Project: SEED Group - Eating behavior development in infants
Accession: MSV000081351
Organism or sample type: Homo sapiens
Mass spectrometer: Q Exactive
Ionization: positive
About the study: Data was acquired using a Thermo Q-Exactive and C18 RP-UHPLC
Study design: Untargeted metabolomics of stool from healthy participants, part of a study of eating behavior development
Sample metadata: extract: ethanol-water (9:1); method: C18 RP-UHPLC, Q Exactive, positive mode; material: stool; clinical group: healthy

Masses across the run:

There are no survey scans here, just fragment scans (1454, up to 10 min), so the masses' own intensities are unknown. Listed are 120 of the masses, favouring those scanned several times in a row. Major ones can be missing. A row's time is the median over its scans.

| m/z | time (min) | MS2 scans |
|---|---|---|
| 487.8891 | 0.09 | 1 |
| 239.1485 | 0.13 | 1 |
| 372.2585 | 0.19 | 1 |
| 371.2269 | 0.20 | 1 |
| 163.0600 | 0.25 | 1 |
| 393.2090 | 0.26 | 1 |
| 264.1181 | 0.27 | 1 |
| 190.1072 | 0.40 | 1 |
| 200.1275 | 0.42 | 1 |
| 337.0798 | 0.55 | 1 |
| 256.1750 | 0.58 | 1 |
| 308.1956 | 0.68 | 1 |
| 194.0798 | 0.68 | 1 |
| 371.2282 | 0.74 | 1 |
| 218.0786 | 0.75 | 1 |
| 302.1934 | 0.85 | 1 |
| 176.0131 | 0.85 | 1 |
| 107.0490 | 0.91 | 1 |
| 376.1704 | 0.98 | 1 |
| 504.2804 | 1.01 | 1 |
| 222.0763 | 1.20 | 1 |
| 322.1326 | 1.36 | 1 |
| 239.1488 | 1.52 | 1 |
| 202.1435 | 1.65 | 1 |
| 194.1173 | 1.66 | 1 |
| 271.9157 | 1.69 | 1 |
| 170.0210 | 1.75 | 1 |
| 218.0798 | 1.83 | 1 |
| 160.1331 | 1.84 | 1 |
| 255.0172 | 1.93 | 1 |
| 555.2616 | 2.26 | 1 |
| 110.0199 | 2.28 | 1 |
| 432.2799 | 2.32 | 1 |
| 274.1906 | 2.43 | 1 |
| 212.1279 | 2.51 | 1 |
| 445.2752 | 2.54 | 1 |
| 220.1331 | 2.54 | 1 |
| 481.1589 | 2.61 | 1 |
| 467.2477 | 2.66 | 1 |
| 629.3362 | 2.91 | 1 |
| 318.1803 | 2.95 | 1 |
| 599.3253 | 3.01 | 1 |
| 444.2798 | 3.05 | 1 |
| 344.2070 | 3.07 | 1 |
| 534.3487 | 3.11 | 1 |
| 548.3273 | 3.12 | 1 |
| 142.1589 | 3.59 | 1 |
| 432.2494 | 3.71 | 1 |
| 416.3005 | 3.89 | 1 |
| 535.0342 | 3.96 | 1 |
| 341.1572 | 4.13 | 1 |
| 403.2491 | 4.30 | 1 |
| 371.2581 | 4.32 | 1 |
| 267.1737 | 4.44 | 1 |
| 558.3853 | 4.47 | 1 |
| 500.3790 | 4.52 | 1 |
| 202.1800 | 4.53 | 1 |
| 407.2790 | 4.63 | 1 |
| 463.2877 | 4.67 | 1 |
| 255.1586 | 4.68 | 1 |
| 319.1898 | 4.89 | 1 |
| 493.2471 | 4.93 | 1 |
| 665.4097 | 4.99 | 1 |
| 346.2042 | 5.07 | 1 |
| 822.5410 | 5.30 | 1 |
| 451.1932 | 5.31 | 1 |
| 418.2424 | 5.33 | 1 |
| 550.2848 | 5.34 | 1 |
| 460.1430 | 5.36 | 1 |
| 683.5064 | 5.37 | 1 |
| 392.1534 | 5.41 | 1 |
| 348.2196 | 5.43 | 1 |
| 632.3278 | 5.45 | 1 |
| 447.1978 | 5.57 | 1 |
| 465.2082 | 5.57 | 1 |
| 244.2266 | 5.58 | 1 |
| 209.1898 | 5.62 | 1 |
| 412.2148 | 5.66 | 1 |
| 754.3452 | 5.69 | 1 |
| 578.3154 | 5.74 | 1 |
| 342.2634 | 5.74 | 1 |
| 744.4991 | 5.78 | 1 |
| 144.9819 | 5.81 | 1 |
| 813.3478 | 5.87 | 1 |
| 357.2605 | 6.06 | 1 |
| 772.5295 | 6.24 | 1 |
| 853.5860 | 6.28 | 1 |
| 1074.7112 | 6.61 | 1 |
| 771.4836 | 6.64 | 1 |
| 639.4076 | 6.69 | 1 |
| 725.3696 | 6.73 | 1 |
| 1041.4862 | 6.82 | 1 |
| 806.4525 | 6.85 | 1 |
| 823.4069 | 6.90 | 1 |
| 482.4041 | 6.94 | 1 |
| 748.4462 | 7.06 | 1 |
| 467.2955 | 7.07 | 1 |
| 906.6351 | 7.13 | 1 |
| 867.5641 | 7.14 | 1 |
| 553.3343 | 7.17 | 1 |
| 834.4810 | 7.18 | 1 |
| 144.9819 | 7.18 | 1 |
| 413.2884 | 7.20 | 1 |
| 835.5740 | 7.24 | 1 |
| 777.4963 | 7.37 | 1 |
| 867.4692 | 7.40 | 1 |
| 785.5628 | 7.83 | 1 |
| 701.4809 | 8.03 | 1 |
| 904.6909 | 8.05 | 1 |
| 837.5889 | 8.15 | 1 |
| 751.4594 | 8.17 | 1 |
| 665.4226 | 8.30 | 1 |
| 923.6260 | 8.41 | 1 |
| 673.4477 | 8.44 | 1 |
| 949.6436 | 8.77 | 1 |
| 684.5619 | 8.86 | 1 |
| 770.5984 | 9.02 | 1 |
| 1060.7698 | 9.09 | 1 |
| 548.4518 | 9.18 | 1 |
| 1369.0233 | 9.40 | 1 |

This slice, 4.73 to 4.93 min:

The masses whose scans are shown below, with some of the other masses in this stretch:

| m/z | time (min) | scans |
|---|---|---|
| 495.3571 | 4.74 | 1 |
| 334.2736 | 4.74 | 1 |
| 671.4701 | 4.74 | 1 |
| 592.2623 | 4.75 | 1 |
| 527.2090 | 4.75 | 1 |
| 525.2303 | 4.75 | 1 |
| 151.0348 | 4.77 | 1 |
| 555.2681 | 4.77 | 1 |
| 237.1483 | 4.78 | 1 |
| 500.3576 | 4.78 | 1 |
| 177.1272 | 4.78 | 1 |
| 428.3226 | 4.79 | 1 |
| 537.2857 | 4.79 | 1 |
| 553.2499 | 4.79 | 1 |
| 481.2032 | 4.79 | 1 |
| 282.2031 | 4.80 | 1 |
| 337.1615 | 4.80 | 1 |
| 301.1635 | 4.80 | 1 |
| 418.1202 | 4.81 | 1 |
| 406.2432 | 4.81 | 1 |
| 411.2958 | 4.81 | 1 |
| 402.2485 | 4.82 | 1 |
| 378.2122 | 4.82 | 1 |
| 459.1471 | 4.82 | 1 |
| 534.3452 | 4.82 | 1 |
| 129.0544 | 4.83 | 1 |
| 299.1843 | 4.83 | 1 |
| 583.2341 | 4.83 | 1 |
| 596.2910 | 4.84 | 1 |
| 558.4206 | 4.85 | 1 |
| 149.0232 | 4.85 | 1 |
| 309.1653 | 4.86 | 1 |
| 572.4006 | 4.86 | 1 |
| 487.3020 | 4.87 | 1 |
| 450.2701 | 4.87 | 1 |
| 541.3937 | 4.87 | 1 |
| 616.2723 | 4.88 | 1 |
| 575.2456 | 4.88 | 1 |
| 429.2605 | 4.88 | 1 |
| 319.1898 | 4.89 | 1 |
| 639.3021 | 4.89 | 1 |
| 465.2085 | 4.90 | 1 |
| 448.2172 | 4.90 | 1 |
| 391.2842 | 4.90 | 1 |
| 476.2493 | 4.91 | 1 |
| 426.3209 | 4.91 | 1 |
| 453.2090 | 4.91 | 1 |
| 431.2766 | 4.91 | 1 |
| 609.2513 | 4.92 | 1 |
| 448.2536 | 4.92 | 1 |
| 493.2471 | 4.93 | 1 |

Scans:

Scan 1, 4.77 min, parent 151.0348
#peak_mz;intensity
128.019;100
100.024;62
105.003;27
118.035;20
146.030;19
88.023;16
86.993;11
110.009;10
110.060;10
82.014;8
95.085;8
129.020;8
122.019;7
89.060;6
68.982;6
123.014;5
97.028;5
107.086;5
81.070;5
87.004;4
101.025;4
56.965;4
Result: Probably not a sample metabolite as such: magnesium adduct ion, MgC5H7N2O2+. A better scan would help confirm this. Confidence 0.77.

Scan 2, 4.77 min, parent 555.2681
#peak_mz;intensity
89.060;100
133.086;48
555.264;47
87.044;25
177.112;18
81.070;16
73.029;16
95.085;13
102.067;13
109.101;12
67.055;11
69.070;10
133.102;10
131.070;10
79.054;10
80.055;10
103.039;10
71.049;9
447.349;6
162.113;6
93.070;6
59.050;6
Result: Tentative formulas, best first: C30H39N2O8+, score 0.11. By mass alone: 95.085 C7H11+, 89.060 C4H9O2+, 87.044 C4H7O2+, 81.070 C6H9+, 73.029 C3H5O2+. Often a marker: 89.060 (polyethylene glycol unit); isomers are possible.

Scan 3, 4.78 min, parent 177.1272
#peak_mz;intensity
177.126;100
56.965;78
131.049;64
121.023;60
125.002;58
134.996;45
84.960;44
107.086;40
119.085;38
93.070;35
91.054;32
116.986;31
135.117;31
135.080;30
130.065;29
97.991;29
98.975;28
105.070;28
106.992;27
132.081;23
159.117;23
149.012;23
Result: Fragments: 119.085 C9H11+, 107.086 C8H11+. Composition C12H17O+; not identified further. Some main peaks are unassigned, so the spectrum may be mixed.

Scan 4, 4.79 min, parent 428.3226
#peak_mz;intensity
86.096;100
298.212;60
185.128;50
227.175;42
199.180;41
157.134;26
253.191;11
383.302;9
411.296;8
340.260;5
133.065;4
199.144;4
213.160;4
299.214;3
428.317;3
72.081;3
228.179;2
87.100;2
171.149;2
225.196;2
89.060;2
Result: Assigned product ions: 298.212 C15H28N3O3+, 227.175 C12H23N2O2+, 185.128 C9H17N2O2+, 86.096 C5H12N+. Composition C21H42N5O4+; not identified further. Confidence 1.00.

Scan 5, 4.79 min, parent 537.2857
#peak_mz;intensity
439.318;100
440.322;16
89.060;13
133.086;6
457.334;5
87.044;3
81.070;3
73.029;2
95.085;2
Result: Ion C27H46NaO7S+, likely [M+Na]+ of C27H46O7S; structure open. Confidence 0.90. Class: Steroids and steroid derivatives.

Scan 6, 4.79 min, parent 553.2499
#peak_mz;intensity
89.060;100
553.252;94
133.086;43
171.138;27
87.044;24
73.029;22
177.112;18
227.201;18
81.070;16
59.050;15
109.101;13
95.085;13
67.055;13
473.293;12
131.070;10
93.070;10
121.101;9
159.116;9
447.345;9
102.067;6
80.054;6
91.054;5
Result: Tentative formulas, best first: C24H41O14+, score 0.51. If right, neutral C24H40O14, [M+H]+. Under C24H41O14+: assigned ions: 227.201 C14H27O2+, 177.112 C8H17O4+, 171.138 C10H19O2+, 89.060 C4H9O2+, 87.044 C4H7O2+, 73.029 C3H5O2+.

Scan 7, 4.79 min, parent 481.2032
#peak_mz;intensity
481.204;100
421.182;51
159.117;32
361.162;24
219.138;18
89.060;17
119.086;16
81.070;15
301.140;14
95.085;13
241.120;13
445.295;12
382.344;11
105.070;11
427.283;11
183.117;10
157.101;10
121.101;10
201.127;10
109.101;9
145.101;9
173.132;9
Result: Peaks explained: 421.182 C20H30NaO8+, 361.162 C18H26NaO6+, 219.138 C14H19O2+, 159.117 C12H15+, 119.086 C9H11+, 89.060 C4H9O2+. Ion C22H34NaO10+, likely [M+Na]+ of C22H34O10; structure open. Confidence 0.82.

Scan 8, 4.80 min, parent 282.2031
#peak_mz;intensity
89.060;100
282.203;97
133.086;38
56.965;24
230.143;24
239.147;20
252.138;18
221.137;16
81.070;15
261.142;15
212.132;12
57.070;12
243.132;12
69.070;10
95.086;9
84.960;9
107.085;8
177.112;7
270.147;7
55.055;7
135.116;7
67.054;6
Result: By mass alone: 89.060 C4H9O2+, 81.070 C6H9+, 69.070 C5H9+, 57.070 C4H9+, 55.055 C4H7+. Often a marker: 89.060 (polyethylene glycol unit); isomers are possible.

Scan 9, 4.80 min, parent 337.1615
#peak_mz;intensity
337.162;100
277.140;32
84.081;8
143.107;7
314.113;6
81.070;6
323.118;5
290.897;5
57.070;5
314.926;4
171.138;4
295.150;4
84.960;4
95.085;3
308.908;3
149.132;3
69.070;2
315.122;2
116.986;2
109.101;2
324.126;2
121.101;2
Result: Losses from the precursor: C2H4O2 to 277.140. By mass alone: 171.138 C10H19O2+, 143.107 C8H15O2+, 84.081 C5H10N+, 81.070 C6H9+, 57.070 C4H9+. Often a marker: 84.081 (lysine or pipecolate immonium); isomers are possible.

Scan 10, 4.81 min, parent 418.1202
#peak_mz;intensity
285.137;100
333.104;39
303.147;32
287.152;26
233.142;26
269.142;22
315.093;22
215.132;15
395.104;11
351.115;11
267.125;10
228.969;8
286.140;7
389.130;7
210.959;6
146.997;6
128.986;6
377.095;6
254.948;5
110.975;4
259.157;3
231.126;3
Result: Likely metal adduct ion. Confidence 0.57.

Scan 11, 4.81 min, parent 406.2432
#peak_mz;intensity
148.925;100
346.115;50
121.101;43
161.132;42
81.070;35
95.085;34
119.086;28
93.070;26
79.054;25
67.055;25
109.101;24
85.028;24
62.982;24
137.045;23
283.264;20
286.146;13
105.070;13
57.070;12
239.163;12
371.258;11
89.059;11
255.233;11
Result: Ion C19H36NO8+, likely [M+NH4]+ of C19H32O8; structure open. A better scan would help confirm this. Confidence 0.92.

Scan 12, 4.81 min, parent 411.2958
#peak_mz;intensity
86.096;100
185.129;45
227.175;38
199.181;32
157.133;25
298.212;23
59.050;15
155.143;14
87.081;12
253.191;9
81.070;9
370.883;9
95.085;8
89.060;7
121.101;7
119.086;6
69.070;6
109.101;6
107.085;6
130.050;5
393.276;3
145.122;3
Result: Fragment formulas: 227.175 C12H23N2O2+, 199.181 C11H23N2O+, 185.129 C9H17N2O2+, 86.096 C5H12N+. Ion C21H39N4O4+, likely [M+H]+ of C21H38N4O4; structure open. Confidence 0.74. Class: Carboxylic acids and derivatives.

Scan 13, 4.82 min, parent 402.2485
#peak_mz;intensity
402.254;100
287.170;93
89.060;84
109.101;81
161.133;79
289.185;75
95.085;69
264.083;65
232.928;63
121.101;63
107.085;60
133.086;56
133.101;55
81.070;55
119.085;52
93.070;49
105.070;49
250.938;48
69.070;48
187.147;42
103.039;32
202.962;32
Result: By mass alone: 161.133 C12H17+, 121.101 C9H13+, 109.101 C8H13+, 95.085 C7H11+, 89.060 C4H9O2+. Often a marker: 89.060 (polyethylene glycol unit); isomers are possible.

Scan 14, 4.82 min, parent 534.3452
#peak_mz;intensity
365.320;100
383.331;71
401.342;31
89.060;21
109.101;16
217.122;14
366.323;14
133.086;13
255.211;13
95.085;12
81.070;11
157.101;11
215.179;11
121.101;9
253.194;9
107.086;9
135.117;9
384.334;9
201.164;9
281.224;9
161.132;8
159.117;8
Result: Composition C27H52NO7S+; not identified further. A better scan would help confirm this.

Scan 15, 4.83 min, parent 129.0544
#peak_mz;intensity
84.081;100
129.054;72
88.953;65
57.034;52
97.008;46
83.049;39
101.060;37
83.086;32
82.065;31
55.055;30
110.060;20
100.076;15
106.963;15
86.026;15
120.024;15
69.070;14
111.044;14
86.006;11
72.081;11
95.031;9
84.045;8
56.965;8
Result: Losses from the precursor: H2O to 111.044, CO to 101.060, CH2O2 to 83.049, C2H2O3 to 55.055. By mass alone: 101.060 C5H9O2+, 83.049 C5H7O+, 69.070 C5H9+, 57.034 C3H5O+, 55.055 C4H7+.

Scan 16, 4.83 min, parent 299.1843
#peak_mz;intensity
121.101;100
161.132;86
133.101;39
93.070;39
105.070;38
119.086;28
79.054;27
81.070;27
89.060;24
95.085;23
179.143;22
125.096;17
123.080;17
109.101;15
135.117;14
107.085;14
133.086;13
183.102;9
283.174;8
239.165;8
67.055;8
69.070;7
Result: Assigned product ions: 161.132 C12H17+, 121.101 C9H13+, 93.070 C7H9+. Ion C16H27O5+, likely [M+H]+ of C16H26O5; structure open. Confidence 0.75.

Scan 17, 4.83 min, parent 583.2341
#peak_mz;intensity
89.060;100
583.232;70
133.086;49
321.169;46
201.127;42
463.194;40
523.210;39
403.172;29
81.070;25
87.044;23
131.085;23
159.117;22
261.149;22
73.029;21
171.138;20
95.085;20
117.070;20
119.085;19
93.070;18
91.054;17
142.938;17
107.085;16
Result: Ion formula probably C26H40NaO13+. A better scan would help confirm this. Confidence 0.67.

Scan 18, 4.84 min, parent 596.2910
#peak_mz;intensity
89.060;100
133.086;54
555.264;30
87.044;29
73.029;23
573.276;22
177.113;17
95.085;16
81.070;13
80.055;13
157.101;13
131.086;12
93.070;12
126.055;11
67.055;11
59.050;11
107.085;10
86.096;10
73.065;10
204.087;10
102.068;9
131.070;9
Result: Ion formula probably C26H46NO14+. Another ion of the same compound would help confirm this. Confidence 0.54.

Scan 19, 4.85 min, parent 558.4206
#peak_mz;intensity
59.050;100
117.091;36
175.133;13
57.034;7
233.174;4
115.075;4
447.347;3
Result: Fragments: 233.174 C12H25O4+, 175.133 C9H19O3+, 117.091 C6H13O2+, 59.050 C3H7O+, 57.034 C3H5O+. PPG (9), CC(O)COC(C)COC(C)COC(C)COC(C)COC(C)COC(C)COC(C)COC(C)CO; C27H56O10, [M+NH4]+. No standard was run. Confidence 0.97. Class: Organooxygen compounds.
Possible structures for C27H56O10 [M+NH4]+ (probability): PPG (9), CC(O)COC(C)COC(C)COC(C)COC(C)COC(C)COC(C)COC(C)COC(C)CO (97%); something else (3%)

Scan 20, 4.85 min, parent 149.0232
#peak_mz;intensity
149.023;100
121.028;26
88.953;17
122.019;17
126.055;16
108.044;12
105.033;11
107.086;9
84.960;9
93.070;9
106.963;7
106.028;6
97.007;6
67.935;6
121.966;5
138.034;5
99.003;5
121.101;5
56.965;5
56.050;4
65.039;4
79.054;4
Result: Fragments: 121.028 C7H5O2+, 105.033 C7H5O+, 65.039 C5H5+. Composition C8H5O3+; not identified further. Possibly formed in the source.

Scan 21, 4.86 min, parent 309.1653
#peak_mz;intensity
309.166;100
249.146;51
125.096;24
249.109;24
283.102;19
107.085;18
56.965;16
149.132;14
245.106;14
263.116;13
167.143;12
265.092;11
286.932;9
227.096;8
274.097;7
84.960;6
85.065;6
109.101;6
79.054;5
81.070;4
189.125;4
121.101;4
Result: Ion formula probably C15H26NaO5+. A better scan would help confirm this. Confidence 0.51.

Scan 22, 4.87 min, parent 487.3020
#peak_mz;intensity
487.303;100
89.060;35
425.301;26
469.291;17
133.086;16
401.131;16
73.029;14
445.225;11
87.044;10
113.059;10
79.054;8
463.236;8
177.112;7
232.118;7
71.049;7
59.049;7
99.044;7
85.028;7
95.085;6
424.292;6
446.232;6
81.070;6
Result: Assigned ions: 469.291 C27H42NaO5+, 425.301 C26H42NaO3+. Ion formula probably C27H44NaO6+. Confidence 0.68.
Possible structures for C27H44O6 [M+Na]+ (probability): Ecdysone, CC(C(O)CCC(C)(C)O)C1CCC2(O)C3=CC(=O)C4CC(O)C(O)CC4(C)C3CCC12C (26%); Ponasterone A, CC(C)CCC(O)C(C)(O)C1CCC2(O)C3=CC(=O)C4CC(O)C(O)CC4(C)C3CCC12C (4%); something else (70%)

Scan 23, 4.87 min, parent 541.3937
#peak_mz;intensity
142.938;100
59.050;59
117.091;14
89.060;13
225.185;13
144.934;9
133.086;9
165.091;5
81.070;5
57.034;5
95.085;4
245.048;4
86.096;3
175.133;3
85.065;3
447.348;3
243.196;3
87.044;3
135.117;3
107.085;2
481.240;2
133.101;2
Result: Appears at about the same time as scan 19, and the two masses fit one molecule, C27H56O10, as [M+NH4]+ there and [M+H]+ here. So this ion is probably C27H57O10+.

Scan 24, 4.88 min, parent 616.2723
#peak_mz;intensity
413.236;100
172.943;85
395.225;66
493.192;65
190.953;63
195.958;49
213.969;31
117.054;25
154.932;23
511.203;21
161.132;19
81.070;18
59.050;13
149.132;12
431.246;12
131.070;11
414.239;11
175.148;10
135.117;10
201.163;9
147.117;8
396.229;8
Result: By mass alone: 161.132 C12H17+, 149.132 C11H17+, 117.054 C5H9O3+, 81.070 C6H9+, 59.050 C3H7O+.

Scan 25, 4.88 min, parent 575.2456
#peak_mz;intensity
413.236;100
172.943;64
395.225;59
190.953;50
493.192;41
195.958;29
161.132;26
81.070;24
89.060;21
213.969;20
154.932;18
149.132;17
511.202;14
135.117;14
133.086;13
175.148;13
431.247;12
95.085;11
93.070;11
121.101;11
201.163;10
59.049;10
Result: By mass alone: 161.132 C12H17+, 149.132 C11H17+, 135.117 C10H15+, 89.060 C4H9O2+, 81.070 C6H9+. Often a marker: 89.060 (polyethylene glycol unit); isomers are possible.

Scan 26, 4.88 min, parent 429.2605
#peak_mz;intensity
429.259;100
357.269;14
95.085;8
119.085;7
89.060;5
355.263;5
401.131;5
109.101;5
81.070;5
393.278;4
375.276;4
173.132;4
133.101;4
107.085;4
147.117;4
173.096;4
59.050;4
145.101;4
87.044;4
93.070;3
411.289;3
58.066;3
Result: Fragments: 355.263 C24H35O2+, 119.085 C9H11+, 109.101 C8H13+, 95.085 C7H11+. Ion formula probably C24H38NaO5+. Confidence 0.59.

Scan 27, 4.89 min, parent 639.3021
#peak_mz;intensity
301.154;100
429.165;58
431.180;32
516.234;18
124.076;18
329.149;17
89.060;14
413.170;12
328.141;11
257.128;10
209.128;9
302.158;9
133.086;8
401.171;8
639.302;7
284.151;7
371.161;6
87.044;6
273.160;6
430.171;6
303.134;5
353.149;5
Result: By mass alone: 124.076 C7H10NO+, 89.060 C4H9O2+, 87.044 C4H7O2+.

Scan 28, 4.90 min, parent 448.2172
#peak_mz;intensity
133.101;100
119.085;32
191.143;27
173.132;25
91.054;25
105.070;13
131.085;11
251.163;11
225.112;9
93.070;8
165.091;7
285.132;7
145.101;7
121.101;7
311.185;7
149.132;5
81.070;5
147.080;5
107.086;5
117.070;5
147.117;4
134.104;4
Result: Assigned product ions: 191.143 C13H19O+, 173.132 C13H17+, 119.085 C9H11+, 91.054 C7H7+. Ion C20H34NO10+, likely [M+NH4]+ of C20H30O10; structure open. Confidence 0.81.
Possible structures for C20H30O10 [M+NH4]+ (probability): CC(=O)OC(C)CC(CC(CC1CC(OC(C)=O)CC(=O)O1)OC(C)=O)OC(C)=O (29%); CC(=O)OCC1C(COC(C)=O)C(COC(C)=O)C(COC(C)=O)C1COC(C)=O (3%); something else (68%)

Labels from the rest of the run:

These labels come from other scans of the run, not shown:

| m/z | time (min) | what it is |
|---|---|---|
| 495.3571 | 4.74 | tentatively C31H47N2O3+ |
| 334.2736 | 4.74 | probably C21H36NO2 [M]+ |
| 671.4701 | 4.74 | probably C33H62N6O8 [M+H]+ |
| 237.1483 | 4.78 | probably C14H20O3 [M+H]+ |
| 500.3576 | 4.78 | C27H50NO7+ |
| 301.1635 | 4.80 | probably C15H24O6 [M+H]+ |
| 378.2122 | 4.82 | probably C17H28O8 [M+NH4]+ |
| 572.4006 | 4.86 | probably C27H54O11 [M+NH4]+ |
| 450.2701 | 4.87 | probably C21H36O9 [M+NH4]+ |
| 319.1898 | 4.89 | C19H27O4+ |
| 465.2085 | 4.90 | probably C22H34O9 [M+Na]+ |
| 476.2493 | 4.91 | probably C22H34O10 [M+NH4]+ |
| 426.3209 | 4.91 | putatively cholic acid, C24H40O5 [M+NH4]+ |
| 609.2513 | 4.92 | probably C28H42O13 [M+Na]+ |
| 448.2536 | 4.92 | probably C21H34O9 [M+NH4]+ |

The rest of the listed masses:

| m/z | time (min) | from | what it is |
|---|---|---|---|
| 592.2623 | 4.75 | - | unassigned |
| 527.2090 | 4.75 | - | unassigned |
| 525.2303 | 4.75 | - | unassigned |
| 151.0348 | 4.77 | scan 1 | probably a magnesium adduct ion |
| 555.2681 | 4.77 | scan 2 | unassigned |
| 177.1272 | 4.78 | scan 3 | probably C12H17O+ (the spectrum may be mixed) |
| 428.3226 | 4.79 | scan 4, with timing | probably [M+NH4]+ of the molecule that gives 411.2958 (C21H38N4O4) |
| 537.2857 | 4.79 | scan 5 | probably C27H46O7S [M+Na]+ |
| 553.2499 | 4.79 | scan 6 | unassigned |
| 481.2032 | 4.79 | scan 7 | probably C22H34O10 [M+Na]+ |
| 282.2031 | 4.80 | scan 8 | unassigned |
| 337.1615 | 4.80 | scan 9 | unassigned |
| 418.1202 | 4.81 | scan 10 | probably a metal adduct ion |
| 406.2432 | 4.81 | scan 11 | probably C19H32O8 [M+NH4]+ |
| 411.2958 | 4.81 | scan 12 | probably C21H38N4O4 [M+H]+ |
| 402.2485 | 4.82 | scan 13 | unassigned |
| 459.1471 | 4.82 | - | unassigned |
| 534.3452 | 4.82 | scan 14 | probably C27H52NO7S+ |
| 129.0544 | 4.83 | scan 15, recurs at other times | unassigned (perhaps background, or a peak's tail) |
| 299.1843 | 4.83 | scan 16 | probably C16H26O5 [M+H]+ |
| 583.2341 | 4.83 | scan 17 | tentatively C26H40NaO13+ |
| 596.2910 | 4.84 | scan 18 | tentatively C26H46NO14+ |
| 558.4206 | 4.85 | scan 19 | PPG (9), C27H56O10 [M+NH4]+, usually a lab contaminant |
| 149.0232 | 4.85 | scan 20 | probably C8H5O3+ |
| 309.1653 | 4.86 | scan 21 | tentatively C15H26NaO5+ |
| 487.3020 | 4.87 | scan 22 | tentatively C27H44NaO6+ |
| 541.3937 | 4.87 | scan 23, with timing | probably [M+H]+ of the molecule that gives 558.4206 (PPG (9)), usually a lab contaminant |
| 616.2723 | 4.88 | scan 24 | unassigned |
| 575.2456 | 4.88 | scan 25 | unassigned |
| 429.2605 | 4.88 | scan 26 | tentatively C24H38NaO5+ |
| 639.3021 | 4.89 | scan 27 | unassigned |
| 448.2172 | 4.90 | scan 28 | probably C20H30O10 [M+NH4]+ |
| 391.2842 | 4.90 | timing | probably [M+H-H2O]+ of the molecule that gives 426.3209 (putatively cholic acid) |
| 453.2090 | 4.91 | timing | probably [M+Na]+ of the molecule that gives 448.2536 (C21H34O9) |
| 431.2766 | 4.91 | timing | probably [M+Na]+ of the molecule that gives 426.3209 (putatively cholic acid) |
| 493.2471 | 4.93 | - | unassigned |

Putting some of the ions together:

- At 4.81 min, 2 masses probably come from one molecule, C21H38N4O4: 411.2958 [M+H]+ and 428.3226 [M+NH4]+.
- At 4.85 min, 2 masses probably come from one molecule, PPG (9) (C27H56O10), usually a lab contaminant: 558.4206 [M+NH4]+ and 541.3937 [M+H]+.
- At 4.91 min, 3 masses probably come from one molecule, putatively cholic acid (C24H40O5): 426.3209 [M+NH4]+, 431.2766 [M+Na]+ and 391.2842 [M+H-H2O]+.
- At 4.92 min, 2 masses probably come from one molecule, C21H34O9: 448.2536 [M+NH4]+ and 453.2090 [M+Na]+.